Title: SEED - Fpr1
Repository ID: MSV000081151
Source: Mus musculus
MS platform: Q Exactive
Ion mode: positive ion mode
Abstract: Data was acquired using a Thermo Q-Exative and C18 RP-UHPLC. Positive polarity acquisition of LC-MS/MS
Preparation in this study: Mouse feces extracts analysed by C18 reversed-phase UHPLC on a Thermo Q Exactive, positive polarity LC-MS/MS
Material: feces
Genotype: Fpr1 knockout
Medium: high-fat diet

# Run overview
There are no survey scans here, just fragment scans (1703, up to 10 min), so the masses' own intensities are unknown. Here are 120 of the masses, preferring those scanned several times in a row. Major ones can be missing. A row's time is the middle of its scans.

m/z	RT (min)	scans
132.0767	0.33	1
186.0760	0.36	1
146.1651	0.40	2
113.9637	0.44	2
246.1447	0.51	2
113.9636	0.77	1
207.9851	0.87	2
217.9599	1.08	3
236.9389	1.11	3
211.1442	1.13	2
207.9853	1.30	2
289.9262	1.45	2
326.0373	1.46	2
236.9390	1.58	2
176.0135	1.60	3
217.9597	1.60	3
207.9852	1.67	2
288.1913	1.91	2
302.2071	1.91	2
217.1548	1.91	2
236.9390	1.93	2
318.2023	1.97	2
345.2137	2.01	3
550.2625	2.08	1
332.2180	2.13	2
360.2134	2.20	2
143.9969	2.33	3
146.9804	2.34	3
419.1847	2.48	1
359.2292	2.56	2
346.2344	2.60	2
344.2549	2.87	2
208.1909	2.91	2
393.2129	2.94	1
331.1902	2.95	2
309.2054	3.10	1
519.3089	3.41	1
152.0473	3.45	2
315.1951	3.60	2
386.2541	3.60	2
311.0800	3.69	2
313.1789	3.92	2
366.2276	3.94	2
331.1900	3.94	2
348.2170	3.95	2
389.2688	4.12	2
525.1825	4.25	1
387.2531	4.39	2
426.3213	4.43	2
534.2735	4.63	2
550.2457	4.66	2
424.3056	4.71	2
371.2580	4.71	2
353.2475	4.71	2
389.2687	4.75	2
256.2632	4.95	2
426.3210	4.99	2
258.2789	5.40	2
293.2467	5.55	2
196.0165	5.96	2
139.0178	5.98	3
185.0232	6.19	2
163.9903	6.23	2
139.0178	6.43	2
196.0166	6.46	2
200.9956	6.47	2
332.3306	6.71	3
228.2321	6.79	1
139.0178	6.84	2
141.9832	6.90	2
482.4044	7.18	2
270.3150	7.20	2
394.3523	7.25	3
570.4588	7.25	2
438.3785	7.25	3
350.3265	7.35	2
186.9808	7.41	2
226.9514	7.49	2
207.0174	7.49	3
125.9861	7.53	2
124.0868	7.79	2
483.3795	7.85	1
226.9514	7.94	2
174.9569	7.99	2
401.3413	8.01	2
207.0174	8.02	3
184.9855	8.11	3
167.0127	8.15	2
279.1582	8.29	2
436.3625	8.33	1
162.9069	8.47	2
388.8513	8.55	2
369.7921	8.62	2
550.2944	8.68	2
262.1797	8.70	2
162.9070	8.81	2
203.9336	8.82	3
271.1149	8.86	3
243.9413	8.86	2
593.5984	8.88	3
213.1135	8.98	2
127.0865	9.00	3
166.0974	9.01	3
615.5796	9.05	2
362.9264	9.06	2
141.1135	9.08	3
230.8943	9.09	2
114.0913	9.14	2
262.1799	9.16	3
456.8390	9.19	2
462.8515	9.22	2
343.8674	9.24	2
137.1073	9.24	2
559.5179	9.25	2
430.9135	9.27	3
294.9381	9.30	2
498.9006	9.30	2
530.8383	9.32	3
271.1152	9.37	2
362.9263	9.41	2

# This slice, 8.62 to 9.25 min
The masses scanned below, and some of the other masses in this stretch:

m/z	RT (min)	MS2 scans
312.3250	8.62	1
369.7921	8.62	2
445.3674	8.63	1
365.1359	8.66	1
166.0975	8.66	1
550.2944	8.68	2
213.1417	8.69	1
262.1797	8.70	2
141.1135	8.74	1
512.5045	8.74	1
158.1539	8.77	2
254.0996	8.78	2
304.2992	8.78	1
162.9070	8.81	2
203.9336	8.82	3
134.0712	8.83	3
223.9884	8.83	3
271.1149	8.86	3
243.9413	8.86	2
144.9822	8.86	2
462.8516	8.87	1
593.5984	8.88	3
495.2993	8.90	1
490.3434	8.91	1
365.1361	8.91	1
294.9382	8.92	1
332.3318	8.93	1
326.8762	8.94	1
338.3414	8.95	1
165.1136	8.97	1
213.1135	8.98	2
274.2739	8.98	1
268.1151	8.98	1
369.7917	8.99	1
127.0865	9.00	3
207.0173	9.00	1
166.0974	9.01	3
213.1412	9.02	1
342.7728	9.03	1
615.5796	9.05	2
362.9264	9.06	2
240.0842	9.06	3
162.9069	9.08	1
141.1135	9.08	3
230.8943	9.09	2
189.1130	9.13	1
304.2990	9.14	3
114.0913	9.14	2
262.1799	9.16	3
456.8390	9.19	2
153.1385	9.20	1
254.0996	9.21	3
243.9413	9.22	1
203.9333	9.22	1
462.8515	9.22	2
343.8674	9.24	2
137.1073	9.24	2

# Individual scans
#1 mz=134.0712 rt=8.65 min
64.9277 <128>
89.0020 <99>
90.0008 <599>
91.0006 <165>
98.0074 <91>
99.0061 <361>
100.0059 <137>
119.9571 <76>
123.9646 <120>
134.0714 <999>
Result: Ion formula probably C7H8N3+. The call may need more than this one scan. Much of the strong signal is not assigned to this ion.

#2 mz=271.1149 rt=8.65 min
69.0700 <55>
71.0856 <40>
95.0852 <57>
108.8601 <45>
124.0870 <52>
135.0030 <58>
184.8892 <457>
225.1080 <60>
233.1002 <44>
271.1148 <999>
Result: Low-mass fragments fit 124.0870 C6H10N3+, 95.0852 C7H11+, 71.0856 C5H11+, 69.0700 C5H9+.

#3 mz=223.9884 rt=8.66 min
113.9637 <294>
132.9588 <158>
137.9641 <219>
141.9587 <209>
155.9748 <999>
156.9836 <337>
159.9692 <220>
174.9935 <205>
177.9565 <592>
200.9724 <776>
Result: Likely inorganic or metal-containing ion.

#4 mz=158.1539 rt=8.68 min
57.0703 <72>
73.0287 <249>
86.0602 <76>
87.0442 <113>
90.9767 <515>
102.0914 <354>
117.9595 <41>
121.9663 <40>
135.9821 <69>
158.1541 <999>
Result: Ion formula probably C9H20NO+.

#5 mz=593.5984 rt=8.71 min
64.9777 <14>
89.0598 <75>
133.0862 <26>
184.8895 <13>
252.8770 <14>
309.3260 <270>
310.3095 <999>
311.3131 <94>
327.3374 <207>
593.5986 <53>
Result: Likely CCCCCCCCCCCCCCCCCC(=O)NCCNC(=O)CCCCCCCCCCCCCCCCC or a close isomer (C38H76N2O2, [M+H]+). Likely class: Fatty Acyls.
Assigned peaks:
  309.3260 C20H41N2+
  310.3095 C20H40NO+
  327.3374 C20H43N2O+
  593.5986 C38H77N2O2+ precursor

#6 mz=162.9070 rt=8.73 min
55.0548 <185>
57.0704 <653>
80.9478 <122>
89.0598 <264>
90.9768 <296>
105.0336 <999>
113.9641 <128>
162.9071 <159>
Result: Unknown.

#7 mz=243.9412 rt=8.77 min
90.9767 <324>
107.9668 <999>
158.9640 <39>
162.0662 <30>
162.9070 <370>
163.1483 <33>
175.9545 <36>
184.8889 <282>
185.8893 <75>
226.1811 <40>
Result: Likely inorganic or metal-containing ion.

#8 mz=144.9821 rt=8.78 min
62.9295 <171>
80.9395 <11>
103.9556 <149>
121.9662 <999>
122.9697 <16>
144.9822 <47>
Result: Likely inorganic or metal-containing ion.

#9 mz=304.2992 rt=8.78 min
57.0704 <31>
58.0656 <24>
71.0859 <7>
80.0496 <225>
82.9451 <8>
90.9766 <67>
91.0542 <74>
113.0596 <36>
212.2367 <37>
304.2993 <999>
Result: [M]+ of C21H38N; a weak lead is Benzododecinium, CCCCCCCCCCCC[N+](C)(C)Cc1ccccc1 or something close to it.
Assigned peaks:
  57.0704 C4H9+
  58.0656 C3H8N+
  80.0496 C5H6N+
  91.0542 C7H7+
  212.2367 C14H30N+ (C7H8 lost)
  304.2993 C21H38N+ precursor

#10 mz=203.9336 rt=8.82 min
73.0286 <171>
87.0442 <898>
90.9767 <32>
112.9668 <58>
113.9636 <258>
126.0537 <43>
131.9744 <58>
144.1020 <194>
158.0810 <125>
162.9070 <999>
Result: Not annotated.

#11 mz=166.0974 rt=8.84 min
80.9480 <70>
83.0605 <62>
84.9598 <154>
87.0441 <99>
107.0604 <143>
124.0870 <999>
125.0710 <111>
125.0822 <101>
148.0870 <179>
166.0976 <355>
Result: C8H12N3O+; most likely C8H11N3O as [M+H]+. No structure assigned.
Assigned peaks:
  83.0605 C4H7N2+ (C4H5NO lost)
  107.0604 C6H7N2+ (C2H5NO lost)
  124.0870 C6H10N3+ (C2H2O lost)
  125.0710 C6H9N2O+ (C2H3N lost)
  148.0870 C8H10N3+ (H2O lost)
  166.0976 C8H12N3O+ precursor

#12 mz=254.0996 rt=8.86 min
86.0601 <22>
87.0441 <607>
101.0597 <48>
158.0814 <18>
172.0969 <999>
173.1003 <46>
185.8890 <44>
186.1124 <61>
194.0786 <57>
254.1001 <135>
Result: [M+Na]+ of C10H17NO5; best candidate, uncertain: 2-[acetyl(2-acetyloxyethyl)amino]ethyl acetate, CC(=O)OCCN(CCOC(C)=O)C(C)=O. Likely class: Carboxylic acids and derivatives.
Ranked candidates for C10H17NO5 [M+Na]+:
  2-[acetyl(2-acetyloxyethyl)amino]ethyl acetate, CC(=O)OCCN(CCOC(C)=O)C(C)=O, p=65%
  none of these, p=35%
Assigned peaks:
  87.0441 C4H7O2+ (C6H10NNaO3 lost)
  101.0597 C5H9O2+ (C5H8NNaO3 lost)
  172.0969 C8H14NO3+ (C2H3NaO2 lost)
  186.1124 C9H16NO3+ (CHNaO2 lost)
  194.0786 C8H13NNaO3+ (C2H4O2 lost)
  254.1001 C10H17NNaO5+ precursor

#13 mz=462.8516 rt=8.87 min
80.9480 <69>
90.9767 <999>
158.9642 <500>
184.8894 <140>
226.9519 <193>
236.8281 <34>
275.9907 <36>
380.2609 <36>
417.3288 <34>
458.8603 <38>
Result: Probably not a sample metabolite as such: salt cluster ion, C4H8O10Cl2Na6K+.

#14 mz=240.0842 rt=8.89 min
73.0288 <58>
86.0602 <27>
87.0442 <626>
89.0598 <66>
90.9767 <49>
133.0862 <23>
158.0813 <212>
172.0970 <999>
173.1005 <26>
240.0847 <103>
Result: Ion formula probably C9H15NNaO5+. This ion alone may not settle the call.
Assigned peaks:
  73.0288 C3H5O2+ (C6H10NNaO3 lost)
  87.0442 C4H7O2+ (C5H8NNaO3 lost)
  89.0598 C4H9O2+ (C5H6NNaO3 lost)
  158.0813 C7H12NO3+ (C2H3NaO2 lost)
  172.0970 C8H14NO3+ (CHNaO2 lost)
  240.0847 C9H15NNaO5+ precursor

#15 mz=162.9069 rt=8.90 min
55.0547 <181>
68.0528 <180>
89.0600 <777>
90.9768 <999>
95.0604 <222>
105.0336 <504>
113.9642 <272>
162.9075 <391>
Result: Likely inorganic or metal-containing ion. This scan alone may not settle the call.

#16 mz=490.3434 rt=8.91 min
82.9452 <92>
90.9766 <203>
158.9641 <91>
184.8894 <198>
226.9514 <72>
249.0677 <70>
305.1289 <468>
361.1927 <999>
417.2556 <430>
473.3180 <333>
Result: Ion formula probably C29H49NO3P+.
Assigned peaks:
  249.0677 C13H14O3P+
  361.1927 C21H30O3P+ (C8H19N lost)
  417.2556 C25H38O3P+ (C4H11N lost)
  473.3180 C29H46O3P+ (NH3 lost)

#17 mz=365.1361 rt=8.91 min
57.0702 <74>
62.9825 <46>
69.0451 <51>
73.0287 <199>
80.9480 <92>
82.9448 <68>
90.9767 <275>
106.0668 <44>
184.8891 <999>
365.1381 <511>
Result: Low-mass fragments fit 73.0287 C3H5O2+, 69.0451 C3H5N2+, 57.0702 C4H9+.

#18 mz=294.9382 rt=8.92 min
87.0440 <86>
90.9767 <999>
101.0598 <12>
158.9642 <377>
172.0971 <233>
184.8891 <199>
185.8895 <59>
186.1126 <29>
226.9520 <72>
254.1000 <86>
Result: Likely salt cluster ion.

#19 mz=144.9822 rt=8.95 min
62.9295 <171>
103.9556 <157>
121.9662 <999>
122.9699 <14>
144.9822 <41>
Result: Likely inorganic or metal-containing ion.

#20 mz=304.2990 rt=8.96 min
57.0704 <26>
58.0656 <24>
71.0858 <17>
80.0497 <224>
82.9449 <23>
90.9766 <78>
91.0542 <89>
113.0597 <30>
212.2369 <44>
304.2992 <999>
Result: [M]+ of C21H38N; a weak lead is Benzododecinium, CCCCCCCCCCCC[N+](C)(C)Cc1ccccc1 or something close to it.
Assigned peaks:
  57.0704 C4H9+
  58.0656 C3H8N+
  71.0858 C5H11+
  80.0497 C5H6N+
  91.0542 C7H7+
  212.2369 C14H30N+ (C7H8 lost)
  304.2992 C21H38N+ precursor

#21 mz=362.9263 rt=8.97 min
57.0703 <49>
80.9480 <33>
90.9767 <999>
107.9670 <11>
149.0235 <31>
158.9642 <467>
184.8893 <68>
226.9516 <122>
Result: Likely salt cluster ion.

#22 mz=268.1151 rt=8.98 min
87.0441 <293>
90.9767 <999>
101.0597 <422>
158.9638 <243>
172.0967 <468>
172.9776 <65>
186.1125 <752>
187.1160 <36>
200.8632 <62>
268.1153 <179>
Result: Low-mass fragments fit 172.0967 C8H14NO3+, 101.0597 C5H9O2+, 87.0441 C4H7O2+.

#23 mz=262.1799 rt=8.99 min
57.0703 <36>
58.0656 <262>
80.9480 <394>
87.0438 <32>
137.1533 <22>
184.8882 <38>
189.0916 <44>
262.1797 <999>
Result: Ion formula probably C16H24NO2+. This scan alone may not settle the call.

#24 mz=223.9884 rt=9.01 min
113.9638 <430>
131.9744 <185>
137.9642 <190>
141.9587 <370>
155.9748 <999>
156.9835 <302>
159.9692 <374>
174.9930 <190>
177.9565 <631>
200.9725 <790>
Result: Likely inorganic or metal-containing ion.

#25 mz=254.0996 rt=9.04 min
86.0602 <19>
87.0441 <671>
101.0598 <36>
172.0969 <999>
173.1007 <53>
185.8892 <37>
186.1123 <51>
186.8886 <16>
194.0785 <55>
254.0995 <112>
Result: [M+Na]+ of C10H17NO5; best candidate, uncertain: 2-[acetyl(2-acetyloxyethyl)amino]ethyl acetate, CC(=O)OCCN(CCOC(C)=O)C(C)=O. Likely class: Carboxylic acids and derivatives.
Ranked candidates for C10H17NO5 [M+Na]+:
  2-[acetyl(2-acetyloxyethyl)amino]ethyl acetate, CC(=O)OCCN(CCOC(C)=O)C(C)=O, p=65%
  none of these, p=35%
Assigned peaks:
  87.0441 C4H7O2+ (C6H10NNaO3 lost)
  172.0969 C8H14NO3+ (C2H3NaO2 lost)
  186.1123 C9H16NO3+ (CHNaO2 lost)
  194.0785 C8H13NNaO3+ (C2H4O2 lost)
  254.0995 C10H17NNaO5+ precursor

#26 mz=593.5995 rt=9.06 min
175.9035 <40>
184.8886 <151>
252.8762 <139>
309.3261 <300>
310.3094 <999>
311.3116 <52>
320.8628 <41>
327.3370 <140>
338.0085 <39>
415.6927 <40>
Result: Ion formula probably C38H77N2O2+. The call may need more than this one scan.
Ranked candidates for C38H76N2O2 [M+H]+:
  CCCCCCCCCCCCCCCCCC(=O)NCCNC(=O)CCCCCCCCCCCCCCCCC, p=45%
  N-(2-aminoethyl)-N-octadecanoyloctadecanamide, CCCCCCCCCCCCCCCCCC(=O)N(CCN)C(=O)CCCCCCCCCCCCCCCCC, p=3%
  none of these, p=52%
Assigned peaks:
  309.3261 C20H41N2+
  310.3094 C20H40NO+
  327.3370 C20H43N2O+

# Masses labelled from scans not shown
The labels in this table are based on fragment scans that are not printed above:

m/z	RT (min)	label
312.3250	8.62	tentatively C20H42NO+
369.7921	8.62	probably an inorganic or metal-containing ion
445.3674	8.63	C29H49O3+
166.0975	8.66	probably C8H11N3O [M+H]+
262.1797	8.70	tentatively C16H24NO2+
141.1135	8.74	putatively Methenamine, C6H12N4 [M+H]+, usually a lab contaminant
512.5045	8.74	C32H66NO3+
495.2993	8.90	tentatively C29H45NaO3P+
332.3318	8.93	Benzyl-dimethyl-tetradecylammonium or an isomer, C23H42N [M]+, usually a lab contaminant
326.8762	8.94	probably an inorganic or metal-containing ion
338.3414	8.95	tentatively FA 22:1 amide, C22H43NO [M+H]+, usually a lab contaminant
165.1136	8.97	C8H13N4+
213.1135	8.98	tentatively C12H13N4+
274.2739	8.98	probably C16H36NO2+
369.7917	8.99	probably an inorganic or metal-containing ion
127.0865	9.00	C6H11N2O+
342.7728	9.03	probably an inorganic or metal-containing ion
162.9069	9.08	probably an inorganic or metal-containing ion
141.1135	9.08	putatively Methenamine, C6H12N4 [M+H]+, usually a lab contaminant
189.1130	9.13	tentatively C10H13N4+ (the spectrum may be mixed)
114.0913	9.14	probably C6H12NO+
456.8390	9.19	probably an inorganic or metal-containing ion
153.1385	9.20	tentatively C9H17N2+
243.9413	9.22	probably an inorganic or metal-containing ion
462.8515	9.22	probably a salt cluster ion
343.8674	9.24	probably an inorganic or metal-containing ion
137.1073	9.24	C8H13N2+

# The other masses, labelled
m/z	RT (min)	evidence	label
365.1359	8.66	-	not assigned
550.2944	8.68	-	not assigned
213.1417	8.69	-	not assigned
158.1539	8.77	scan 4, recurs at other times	tentatively C9H20NO+ (perhaps background, or a peak's tail)
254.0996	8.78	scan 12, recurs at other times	tentatively 2-[acetyl(2-acetyloxyethyl)amino]ethyl acetate, C10H17NO5 [M+Na]+, usually a lab contaminant (perhaps background, or a peak's tail)
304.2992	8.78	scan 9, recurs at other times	tentatively Benzododecinium or an isomer, C21H38N [M]+, usually a lab contaminant (perhaps background, or a peak's tail)
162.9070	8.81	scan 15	probably an inorganic or metal-containing ion
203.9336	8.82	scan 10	not assigned
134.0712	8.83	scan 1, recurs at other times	tentatively C7H8N3+ (the spectrum may be mixed) (perhaps background, or a peak's tail)
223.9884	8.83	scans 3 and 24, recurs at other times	probably an inorganic or metal-containing ion (perhaps background, or a peak's tail)
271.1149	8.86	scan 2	not assigned
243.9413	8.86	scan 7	probably an inorganic or metal-containing ion
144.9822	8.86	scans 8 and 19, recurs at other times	probably an inorganic or metal-containing ion (perhaps background, or a peak's tail)
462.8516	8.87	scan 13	probably a salt cluster ion
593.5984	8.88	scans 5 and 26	likely CCCCCCCCCCCCCCCCCC(=O)NCCNC(=O)CCCCCCCCCCCCCCCCC or an isomer, C38H76N2O2 [M+H]+, usually a lab contaminant
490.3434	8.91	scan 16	tentatively C29H49NO3P+
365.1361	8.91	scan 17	not assigned
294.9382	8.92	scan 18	probably a salt cluster ion
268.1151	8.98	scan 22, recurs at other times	not assigned (perhaps background, or a peak's tail)
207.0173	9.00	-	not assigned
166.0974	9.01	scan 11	probably C8H11N3O [M+H]+
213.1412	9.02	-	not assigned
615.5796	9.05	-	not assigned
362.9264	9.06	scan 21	probably a salt cluster ion
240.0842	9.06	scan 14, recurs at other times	tentatively C9H15NNaO5+ (perhaps background, or a peak's tail)
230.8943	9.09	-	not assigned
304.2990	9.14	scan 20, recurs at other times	tentatively Benzododecinium or an isomer, C21H38N [M]+, usually a lab contaminant (perhaps background, or a peak's tail)
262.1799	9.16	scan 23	tentatively C16H24NO2+
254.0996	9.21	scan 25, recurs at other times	tentatively 2-[acetyl(2-acetyloxyethyl)amino]ethyl acetate, C10H17NO5 [M+Na]+, usually a lab contaminant (perhaps background, or a peak's tail)
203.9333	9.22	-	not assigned